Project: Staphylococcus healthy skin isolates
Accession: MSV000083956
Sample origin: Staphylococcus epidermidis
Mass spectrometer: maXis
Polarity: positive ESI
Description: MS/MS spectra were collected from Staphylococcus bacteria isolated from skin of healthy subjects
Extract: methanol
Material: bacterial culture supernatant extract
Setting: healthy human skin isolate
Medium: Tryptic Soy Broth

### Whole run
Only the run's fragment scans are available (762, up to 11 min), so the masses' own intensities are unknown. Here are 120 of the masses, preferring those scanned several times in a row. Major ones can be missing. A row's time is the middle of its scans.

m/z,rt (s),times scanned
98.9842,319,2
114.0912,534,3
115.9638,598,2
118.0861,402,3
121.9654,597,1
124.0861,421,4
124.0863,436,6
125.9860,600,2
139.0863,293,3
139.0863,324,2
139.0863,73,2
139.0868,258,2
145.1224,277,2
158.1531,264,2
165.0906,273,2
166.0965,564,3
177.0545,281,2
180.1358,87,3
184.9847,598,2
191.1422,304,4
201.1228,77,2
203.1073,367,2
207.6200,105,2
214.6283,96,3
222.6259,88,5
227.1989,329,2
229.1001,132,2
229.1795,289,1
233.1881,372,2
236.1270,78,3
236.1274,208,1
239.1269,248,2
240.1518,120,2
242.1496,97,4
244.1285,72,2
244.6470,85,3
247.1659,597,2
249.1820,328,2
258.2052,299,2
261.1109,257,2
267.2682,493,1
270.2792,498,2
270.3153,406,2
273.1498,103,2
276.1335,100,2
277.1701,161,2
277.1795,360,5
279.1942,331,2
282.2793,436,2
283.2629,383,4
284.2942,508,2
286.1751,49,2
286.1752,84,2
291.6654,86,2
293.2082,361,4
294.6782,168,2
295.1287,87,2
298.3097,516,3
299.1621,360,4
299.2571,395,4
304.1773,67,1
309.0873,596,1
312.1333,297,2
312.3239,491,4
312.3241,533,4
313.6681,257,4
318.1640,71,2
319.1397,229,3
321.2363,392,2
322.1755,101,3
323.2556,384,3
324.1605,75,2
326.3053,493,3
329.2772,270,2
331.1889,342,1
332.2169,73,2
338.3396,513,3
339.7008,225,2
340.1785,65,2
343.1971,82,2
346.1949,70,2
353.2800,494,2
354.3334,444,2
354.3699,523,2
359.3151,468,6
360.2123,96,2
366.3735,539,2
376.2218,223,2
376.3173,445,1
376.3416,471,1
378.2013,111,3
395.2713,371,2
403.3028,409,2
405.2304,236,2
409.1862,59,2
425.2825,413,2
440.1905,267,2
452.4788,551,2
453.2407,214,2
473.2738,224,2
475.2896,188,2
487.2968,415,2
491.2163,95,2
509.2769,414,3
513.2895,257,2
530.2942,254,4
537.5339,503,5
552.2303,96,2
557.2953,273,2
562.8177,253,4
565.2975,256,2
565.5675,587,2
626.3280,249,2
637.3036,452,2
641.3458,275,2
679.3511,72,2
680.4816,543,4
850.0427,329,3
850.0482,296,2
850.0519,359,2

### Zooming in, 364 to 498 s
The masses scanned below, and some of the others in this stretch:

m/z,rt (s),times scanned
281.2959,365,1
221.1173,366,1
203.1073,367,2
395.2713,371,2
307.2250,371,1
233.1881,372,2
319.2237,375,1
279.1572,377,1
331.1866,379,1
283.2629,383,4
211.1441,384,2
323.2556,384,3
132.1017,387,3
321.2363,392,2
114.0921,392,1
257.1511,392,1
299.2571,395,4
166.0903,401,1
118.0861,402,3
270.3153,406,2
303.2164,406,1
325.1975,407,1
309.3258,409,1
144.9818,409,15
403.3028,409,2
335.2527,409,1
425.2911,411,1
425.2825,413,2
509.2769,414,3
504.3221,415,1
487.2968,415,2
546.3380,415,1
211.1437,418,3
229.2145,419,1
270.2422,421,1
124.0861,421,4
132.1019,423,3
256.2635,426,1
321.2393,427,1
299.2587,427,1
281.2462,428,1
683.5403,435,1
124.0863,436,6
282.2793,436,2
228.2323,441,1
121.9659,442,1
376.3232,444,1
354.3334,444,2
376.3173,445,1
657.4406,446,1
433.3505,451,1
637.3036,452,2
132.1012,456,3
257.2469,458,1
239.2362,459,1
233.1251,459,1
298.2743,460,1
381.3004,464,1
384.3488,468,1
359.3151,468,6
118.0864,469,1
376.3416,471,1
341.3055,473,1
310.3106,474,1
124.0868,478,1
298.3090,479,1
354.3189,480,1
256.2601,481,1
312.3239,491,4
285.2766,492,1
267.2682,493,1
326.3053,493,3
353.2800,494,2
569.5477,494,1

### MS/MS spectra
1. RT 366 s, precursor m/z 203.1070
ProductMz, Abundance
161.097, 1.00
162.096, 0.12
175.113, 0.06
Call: The ion is C13H15O2+. (p = 0.98).
Peaks: 175.113: C12H15O+ loss of CO; 161.097: C11H13O+ loss of C2H2O

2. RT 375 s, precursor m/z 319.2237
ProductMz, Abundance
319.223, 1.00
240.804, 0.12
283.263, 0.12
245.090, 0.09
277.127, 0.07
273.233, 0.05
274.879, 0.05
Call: Ion formula probably C18H32NaO3+. Another ion of the same compound would help confirm this.

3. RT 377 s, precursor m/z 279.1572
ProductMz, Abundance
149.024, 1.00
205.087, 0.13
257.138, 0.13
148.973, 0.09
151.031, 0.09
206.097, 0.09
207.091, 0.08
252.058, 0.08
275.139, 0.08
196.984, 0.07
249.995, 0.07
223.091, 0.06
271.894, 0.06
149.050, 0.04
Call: Tentatively Dibutyl phthalate, CCCCOC(=O)c1ccccc1C(=O)OCCCC or a related isomer (C16H22O4, [M+H]+). (p = 0.63). Class: Benzene and substituted derivatives.
Possible structures for C16H22O4 [M+H]+ (probability): 0.39 Dibutyl phthalate, CCCCOC(=O)c1ccccc1C(=O)OCCCC; 0.07 Butyl isobutyl phthalate, CCCCOC(=O)c1ccccc1C(=O)OCC(C)C; 0.54 not listed
Peaks: 205.087: C12H13O3+ loss of C4H10O; 149.024: C8H5O3+ loss of C8H18O

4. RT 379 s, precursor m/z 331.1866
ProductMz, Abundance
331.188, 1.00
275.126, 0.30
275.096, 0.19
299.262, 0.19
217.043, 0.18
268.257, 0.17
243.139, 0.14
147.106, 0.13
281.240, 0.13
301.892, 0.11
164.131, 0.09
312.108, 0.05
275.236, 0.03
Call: Ion formula probably C20H27O4+. A better scan would help confirm this.

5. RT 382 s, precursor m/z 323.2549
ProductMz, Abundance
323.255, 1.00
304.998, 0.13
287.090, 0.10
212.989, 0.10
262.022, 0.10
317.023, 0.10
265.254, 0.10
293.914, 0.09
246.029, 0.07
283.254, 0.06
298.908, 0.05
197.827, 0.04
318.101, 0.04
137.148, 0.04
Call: Ion formula probably C20H35O3+. A better scan would help confirm this.

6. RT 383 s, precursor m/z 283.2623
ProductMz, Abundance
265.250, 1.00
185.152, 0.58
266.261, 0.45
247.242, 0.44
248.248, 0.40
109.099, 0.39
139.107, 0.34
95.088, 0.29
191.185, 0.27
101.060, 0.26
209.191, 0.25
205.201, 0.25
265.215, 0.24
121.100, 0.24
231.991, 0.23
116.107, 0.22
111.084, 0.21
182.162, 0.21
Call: The ion is C18H35O2+. (p = 0.99).
Possible structures for C18H34O2 [M+H]+ (probability): 0.09 5-tetradecyloxolan-2-one, CCCCCCCCCCCCCCC1CCC(=O)O1; 0.91 not listed
Peaks: 265.250: C18H33O+ loss of H2O; 247.242: C18H31+ loss of 2 H2O; 209.191: C14H25O+ loss of C4H10O; 185.152: C11H21O2+ loss of C7H14; 121.100: C9H13+; 109.099: C8H13+ loss of C10H22O2; 101.060: C5H9O2+ loss of C13H26

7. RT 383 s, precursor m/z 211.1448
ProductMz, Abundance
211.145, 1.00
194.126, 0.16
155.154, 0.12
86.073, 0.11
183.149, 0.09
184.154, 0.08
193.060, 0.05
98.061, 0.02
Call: Ion C11H19N2O2+, likely [M+H]+ of C11H18N2O2; structure open. A better scan would help confirm this. (p = 0.70).
Possible structures for C11H18N2O2 [M+H]+ (probability): 0.24 Cyclo(proline-leucine), CC(C)CC1NC(=O)C2CCCN2C1=O; 0.03 CCCC1NC(=O)C2CC(C)CN2C1=O; 0.73 not listed
Peaks: 211.145: C11H19N2O2+ precursor; 183.149: C10H19N2O+ loss of CO; 155.154: C9H19N2+ loss of C2O2; 98.061: C5H8NO+ loss of C6H11NO

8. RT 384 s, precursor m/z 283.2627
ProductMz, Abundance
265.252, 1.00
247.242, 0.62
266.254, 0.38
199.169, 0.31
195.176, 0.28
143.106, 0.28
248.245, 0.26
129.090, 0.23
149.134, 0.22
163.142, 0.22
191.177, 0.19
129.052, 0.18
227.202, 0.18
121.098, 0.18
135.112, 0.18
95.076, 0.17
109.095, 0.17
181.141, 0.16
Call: The ion is C18H35O2+.

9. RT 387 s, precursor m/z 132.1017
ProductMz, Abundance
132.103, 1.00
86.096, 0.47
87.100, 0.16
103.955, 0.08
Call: Ion C6H14NO2+, likely [M+H]+ of C6H13NO2; structure open. (p = 0.94). Class: Carboxylic acids and derivatives.
Peaks: 132.103: C6H14NO2+ precursor; 86.096: C5H12N+ loss of CH2O2

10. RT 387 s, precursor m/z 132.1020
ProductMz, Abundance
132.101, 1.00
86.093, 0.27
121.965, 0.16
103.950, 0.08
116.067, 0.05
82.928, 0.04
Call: The ion is C6H14NO2+.

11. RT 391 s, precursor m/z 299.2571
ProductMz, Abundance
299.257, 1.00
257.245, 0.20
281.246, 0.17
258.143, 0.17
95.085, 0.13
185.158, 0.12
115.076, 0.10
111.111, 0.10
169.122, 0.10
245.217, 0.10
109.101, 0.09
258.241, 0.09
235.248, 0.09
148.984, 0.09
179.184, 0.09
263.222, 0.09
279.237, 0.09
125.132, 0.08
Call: Ion formula probably C18H35O3+.

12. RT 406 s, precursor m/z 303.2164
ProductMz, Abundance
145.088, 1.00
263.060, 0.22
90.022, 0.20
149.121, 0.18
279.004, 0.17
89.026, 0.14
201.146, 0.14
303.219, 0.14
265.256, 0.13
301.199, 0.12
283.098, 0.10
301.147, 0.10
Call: The ion is C16H31O5+. A better scan would help confirm this.

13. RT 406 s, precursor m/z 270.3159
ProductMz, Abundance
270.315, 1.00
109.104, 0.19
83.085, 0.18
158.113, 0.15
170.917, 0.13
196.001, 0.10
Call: Ion formula probably C18H40N+.

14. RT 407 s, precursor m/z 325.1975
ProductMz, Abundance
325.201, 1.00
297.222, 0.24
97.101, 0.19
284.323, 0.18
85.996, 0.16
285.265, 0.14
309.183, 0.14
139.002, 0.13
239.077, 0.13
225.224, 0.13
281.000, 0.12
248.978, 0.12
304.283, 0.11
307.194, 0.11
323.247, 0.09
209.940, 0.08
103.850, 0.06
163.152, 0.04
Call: The ion is C16H30NaO5+. Another ion of the same compound would help confirm this.

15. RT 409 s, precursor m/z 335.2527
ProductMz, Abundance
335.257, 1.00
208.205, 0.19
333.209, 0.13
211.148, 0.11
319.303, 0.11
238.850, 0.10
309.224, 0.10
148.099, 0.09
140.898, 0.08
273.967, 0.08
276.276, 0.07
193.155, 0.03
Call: Ion formula probably C19H36NaO3+. Another ion of the same compound would help confirm this.

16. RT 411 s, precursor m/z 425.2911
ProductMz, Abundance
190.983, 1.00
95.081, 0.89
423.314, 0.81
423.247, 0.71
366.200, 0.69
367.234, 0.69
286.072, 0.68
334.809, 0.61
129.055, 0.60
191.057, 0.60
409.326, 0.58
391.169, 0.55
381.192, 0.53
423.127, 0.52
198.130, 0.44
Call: Ion formula probably C22H42NaO6+. Another ion of the same compound would help confirm this.

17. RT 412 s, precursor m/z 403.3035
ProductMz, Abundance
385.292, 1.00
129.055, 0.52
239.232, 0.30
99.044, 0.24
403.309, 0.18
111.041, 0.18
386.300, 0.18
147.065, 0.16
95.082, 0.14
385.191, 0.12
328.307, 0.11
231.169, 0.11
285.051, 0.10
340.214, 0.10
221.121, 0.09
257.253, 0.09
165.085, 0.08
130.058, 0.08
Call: Ion formula probably C22H43O6+. (p = 0.87).
Possible structures for C22H42O6 [M+H]+ (probability): 0.25 Span 40, CCCCCCCCCCCCCCCC(=O)OCC(O)C1OCC(O)C1O; 0.04 bis(1-hexoxyethyl) hexanedioate, CCCCCCOC(C)OC(=O)CCCCC(=O)OC(C)OCCCCCC; 0.04 [1-(2,3-dihydroxypropoxy)-1-oxopropan-2-yl] hexadecanoate, CCCCCCCCCCCCCCCC(=O)OC(C)C(=O)OCC(O)CO; 0.67 not listed
Peaks: 403.309: C22H43O6+ precursor; 385.292: C22H41O5+ loss of H2O; 147.065: C6H11O4+; 129.055: C6H9O3+; 99.044: C5H7O2+

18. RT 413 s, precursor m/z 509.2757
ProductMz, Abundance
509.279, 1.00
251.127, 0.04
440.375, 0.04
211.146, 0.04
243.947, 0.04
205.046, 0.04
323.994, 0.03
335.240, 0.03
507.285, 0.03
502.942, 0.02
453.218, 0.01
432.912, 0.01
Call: Ion formula probably C29H43NaO4P+. Another ion of the same compound would help confirm this.

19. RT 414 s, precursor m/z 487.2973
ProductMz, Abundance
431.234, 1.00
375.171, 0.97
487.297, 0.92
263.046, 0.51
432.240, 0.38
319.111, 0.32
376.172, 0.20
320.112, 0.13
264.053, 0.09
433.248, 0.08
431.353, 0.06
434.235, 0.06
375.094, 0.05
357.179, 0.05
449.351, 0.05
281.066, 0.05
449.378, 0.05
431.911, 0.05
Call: Tentatively CC(C)(C)c1cc2c(c(C(C)(C)C)c1)OP(=O)(O)Oc1c(cc(C(C)(C)C)cc1C(C)(C)C)C2 (C29H43O4P, [M+H]+). (p = 0.55). Class: Organic phosphoric acids and derivatives.
Possible structures for C29H43O4P [M+H]+ (probability): 0.55 CC(C)(C)c1cc2c(c(C(C)(C)C)c1)OP(=O)(O)Oc1c(cc(C(C)(C)C)cc1C(C)(C)C)C2; 0.03 COP1(=O)Oc2c(cc(C(C)(C)C)cc2C(C)(C)C)-c2cc(C(C)(C)C)cc(C(C)(C)C)c2O1; 0.03 CC(C)(C)c1cc(C(C)(C)C)c2cc1Cc1cc(c(C(C)(C)C)cc1C(C)(C)C)OP(=O)(O)O2; 0.39 not listed
Peaks: 487.297: C29H44O4P+ precursor; 433.248: C25H38O4P+ loss of C4H6; 431.234: C25H36O4P+ loss of C4H8; 375.171: C21H28O4P+ loss of C8H16; 319.111: C17H20O4P+ loss of C12H24

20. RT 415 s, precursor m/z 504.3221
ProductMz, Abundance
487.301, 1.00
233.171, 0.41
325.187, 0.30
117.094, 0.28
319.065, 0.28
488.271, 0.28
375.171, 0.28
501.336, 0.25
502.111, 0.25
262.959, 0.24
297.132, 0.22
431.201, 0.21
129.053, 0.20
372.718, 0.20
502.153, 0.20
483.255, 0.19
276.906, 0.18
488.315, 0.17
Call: Comes out with scan 19, and together they fit one molecule, C29H43O4P, as [M+H]+ there and [M+NH4]+ here. Without that clue: Ion formula probably C31H42N3O3+. A better scan would help confirm this. Some main peaks are unassigned, so the spectrum may be mixed.

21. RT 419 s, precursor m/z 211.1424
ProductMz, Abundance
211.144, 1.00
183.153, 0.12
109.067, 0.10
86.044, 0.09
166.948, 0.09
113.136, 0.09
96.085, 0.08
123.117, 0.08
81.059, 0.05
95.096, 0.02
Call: Ion formula probably C11H19N2O2+. A better scan would help confirm this.

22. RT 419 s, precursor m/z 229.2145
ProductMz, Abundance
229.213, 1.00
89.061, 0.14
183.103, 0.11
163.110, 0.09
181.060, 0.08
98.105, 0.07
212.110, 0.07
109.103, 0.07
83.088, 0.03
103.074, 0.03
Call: Ion C14H29O2+, likely [M+H]+ of C14H28O2; structure open.

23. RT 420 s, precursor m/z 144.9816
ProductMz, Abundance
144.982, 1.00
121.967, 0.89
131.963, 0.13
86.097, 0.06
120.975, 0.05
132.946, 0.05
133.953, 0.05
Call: Likely inorganic or metal-containing ion. (p = 0.80)

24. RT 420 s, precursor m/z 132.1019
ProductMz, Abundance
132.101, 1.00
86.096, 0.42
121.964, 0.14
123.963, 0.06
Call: Ion C6H14NO2+, likely [M+H]+ of C6H13NO2; structure open. (p = 0.94). Class: Carboxylic acids and derivatives.
Peaks: 132.101: C6H14NO2+ precursor; 86.096: C5H12N+ loss of CH2O2

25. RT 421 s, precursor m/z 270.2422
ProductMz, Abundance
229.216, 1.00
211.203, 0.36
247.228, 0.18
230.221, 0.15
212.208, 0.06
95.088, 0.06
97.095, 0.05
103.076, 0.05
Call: The ion is C16H32NO2+. A better scan would help confirm this. (p = 0.97).
Peaks: 229.216: C14H29O2+ loss of C2H3N; 103.076: C5H11O2+ loss of C11H21N

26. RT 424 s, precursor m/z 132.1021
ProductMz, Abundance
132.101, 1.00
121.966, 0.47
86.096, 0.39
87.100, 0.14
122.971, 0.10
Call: Ion C6H14NO2+, likely [M+H]+ of C6H13NO2; structure open.

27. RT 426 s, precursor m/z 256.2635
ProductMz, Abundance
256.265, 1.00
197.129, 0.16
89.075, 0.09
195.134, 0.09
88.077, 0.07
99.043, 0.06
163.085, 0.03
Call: Ion formula probably C16H34NO+. A better scan would help confirm this.

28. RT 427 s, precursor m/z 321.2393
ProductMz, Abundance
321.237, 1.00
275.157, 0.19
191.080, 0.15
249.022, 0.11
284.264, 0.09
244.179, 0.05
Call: Ion formula probably C18H34NaO3+. Another ion of the same compound would help confirm this.

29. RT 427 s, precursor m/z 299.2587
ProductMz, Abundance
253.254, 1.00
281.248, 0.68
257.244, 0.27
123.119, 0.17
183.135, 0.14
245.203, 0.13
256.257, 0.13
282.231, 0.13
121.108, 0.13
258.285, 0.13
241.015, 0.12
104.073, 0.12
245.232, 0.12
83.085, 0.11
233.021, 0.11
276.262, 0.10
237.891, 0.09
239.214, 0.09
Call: Ion C18H35O3+, likely [M+H]+ of C18H34O3; structure open. (p = 0.87).
Possible structures for C18H34O3 [M+H]+ (probability): 0.34 FA 18:1+1O, CCCCCCCCC1OC1CCCCCCCC(=O)O; 0.07 10-Oxooctadecanoic acid, CCCCCCCCC(=O)CCCCCCCCC(=O)O; 0.59 not listed
Peaks: 281.248: C18H33O2+ loss of H2O; 253.254: C17H33O+ loss of CH2O2; 83.085: C6H11+

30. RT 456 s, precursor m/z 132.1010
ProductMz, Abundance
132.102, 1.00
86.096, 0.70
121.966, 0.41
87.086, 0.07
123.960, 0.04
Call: Ion C6H14NO2+, likely [M+H]+ of C6H13NO2; structure open. (p = 0.90). Class: Carboxylic acids and derivatives.
Peaks: 132.102: C6H14NO2+ precursor; 86.096: C5H12N+ loss of CH2O2

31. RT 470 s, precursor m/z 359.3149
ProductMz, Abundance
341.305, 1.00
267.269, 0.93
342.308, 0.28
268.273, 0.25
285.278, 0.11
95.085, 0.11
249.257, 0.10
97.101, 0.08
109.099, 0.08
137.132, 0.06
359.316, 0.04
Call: The ion is C21H43O4+. (p = 1.00). Class: Glycerolipids.
Peaks: 359.316: C21H43O4+ precursor; 341.305: C21H41O3+ loss of H2O; 285.278: C18H37O2+ loss of C3H6O2; 267.269: C18H35O+ loss of C3H8O3; 249.257: C18H33+; 137.132: C10H17+; 109.099: C8H13+; 97.101: C7H13+; 95.085: C7H11+

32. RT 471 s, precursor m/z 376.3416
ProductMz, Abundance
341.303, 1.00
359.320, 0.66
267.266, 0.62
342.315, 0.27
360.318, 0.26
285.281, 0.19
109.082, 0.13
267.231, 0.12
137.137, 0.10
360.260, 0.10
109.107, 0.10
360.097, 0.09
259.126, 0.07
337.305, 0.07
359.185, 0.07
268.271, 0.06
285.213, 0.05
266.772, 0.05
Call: A weak lead: MG 18:0, C21H42O4, [M+NH4]+. A better scan would help confirm this. (p = 0.51).
Peaks: 341.303: C21H41O3+ loss of H2O + NH3; 285.281: C18H37O2+ loss of C3H9NO2; 267.266: C18H35O+

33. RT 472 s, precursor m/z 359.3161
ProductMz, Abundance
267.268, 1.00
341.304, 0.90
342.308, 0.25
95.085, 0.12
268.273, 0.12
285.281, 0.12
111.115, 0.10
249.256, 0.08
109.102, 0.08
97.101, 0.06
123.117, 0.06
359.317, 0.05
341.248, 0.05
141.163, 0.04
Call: Comes out with scan 32, and the two masses fit one molecule, C21H42O4, as [M+NH4]+ there and [M+H]+ here. The ion is then C21H43O4+.
Peaks: 359.317: C21H43O4+ precursor; 341.304: C21H41O3+ loss of H2O; 285.281: C18H37O2+ loss of C3H6O2; 267.268: C18H35O+ loss of C3H8O3; 249.256: C18H33+; 141.163: C10H21+; 123.117: C9H15+; 111.115: C8H15+; 109.102: C8H13+; 97.101: C7H13+; 95.085: C7H11+

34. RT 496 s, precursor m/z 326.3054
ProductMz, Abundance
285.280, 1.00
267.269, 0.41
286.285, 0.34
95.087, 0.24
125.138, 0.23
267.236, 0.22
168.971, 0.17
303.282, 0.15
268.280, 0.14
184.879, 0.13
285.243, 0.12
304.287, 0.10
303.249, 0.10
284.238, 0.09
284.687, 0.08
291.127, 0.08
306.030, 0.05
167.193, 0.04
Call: The ion is C20H40NO2+. (p = 0.95).
Peaks: 285.280: C18H37O2+ loss of C2H3N; 267.269: C18H35O+ loss of C2H5NO

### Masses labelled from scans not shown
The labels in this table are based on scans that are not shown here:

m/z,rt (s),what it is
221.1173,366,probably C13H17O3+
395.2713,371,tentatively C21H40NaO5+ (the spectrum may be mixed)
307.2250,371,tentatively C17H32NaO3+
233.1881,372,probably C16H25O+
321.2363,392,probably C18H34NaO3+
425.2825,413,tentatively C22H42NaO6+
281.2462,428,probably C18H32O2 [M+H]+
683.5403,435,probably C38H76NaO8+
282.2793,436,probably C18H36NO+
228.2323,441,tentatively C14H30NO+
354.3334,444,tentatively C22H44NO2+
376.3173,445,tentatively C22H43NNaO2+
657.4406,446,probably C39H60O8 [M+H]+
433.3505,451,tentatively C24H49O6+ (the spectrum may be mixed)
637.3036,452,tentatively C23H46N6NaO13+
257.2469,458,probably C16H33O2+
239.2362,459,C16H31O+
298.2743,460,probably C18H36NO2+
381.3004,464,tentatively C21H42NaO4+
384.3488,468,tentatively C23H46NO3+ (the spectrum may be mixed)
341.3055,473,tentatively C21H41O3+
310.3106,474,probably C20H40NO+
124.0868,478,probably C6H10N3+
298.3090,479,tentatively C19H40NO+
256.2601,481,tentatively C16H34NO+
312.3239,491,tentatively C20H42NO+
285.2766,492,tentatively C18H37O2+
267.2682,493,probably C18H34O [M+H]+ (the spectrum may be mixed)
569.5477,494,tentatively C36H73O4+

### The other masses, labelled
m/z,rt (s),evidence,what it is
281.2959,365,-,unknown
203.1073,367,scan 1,C13H15O2+
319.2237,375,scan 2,tentatively C18H32NaO3+
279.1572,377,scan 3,"tentatively Dibutyl phthalate or an isomer, C16H22O4 [M+H]+, usually a lab contaminant"
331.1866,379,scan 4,tentatively C20H27O4+
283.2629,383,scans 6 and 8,C18H35O2+
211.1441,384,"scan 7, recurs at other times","probably C11H18N2O2 [M+H]+ (perhaps background, or a peak's tail)"
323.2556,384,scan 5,tentatively C20H35O3+
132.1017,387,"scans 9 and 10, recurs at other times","probably C6H13NO2 [M+H]+ (perhaps background, or a peak's tail)"
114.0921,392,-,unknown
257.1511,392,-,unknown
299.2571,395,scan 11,tentatively C18H35O3+
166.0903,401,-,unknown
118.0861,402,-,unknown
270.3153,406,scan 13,tentatively C18H40N+
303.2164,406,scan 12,probably C16H31O5+
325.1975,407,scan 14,probably C16H30NaO5+
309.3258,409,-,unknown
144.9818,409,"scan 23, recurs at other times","probably an inorganic or metal-containing ion (perhaps background, or a peak's tail)"
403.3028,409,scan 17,tentatively C22H43O6+
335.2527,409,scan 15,tentatively C19H36NaO3+
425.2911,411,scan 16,tentatively C22H42NaO6+
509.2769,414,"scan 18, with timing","probably [M+Na]+ of the molecule that gives 487.2968 (C29H43O4P), usually a lab contaminant"
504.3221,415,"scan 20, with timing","tentatively C31H42N3O3+ (the spectrum may be mixed), though it may just be [M+NH4]+ of the molecule that gives 487.2968 (C29H43O4P), usually a lab contaminant"
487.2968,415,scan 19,"tentatively CC(C)(C)c1cc2c(c(C(C)(C)C)c1)OP(=O)(O)Oc1c(cc(C(C)(C)C)cc1C(C)(C)C)C2, C29H43O4P [M+H]+, usually a lab contaminant"
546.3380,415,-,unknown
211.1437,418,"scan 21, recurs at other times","tentatively C11H19N2O2+ (perhaps background, or a peak's tail)"
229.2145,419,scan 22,probably C14H28O2 [M+H]+
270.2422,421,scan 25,probably C16H32NO2+
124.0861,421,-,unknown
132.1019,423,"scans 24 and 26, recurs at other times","probably C6H13NO2 [M+H]+ (perhaps background, or a peak's tail)"
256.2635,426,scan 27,tentatively C16H34NO+
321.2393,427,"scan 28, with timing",probably [M+Na]+ of the molecule that gives 299.2587 (C18H34O3)
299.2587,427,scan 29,probably C18H34O3 [M+H]+
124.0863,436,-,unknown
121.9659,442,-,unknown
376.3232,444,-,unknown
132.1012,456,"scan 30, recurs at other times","probably C6H13NO2 [M+H]+ (perhaps background, or a peak's tail)"
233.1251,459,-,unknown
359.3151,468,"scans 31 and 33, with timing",probably [M+H]+ of the molecule that gives 376.3416 (tentatively MG 18:0)
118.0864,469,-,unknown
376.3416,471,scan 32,"tentatively MG 18:0, C21H42O4 [M+NH4]+"
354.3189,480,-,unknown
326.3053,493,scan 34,C20H40NO2+
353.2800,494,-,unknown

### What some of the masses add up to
- At 415 s, 2 masses probably come from one molecule, tentatively CC(C)(C)c1cc2c(c(C(C)(C)C)c1)OP(=O)(O)Oc1c(cc(C(C)(C)C)cc1C(C)(C)C)C2 (C29H43O4P), usually a lab contaminant: 487.2968 [M+H]+ and 509.2769 [M+Na]+.
- At 427 s, 2 masses probably come from one molecule, C18H34O3: 299.2587 [M+H]+ and 321.2393 [M+Na]+.
- At 471 s, 2 masses probably come from one molecule, tentatively MG 18:0 (C21H42O4): 376.3416 [M+NH4]+ and 359.3151 [M+H]+.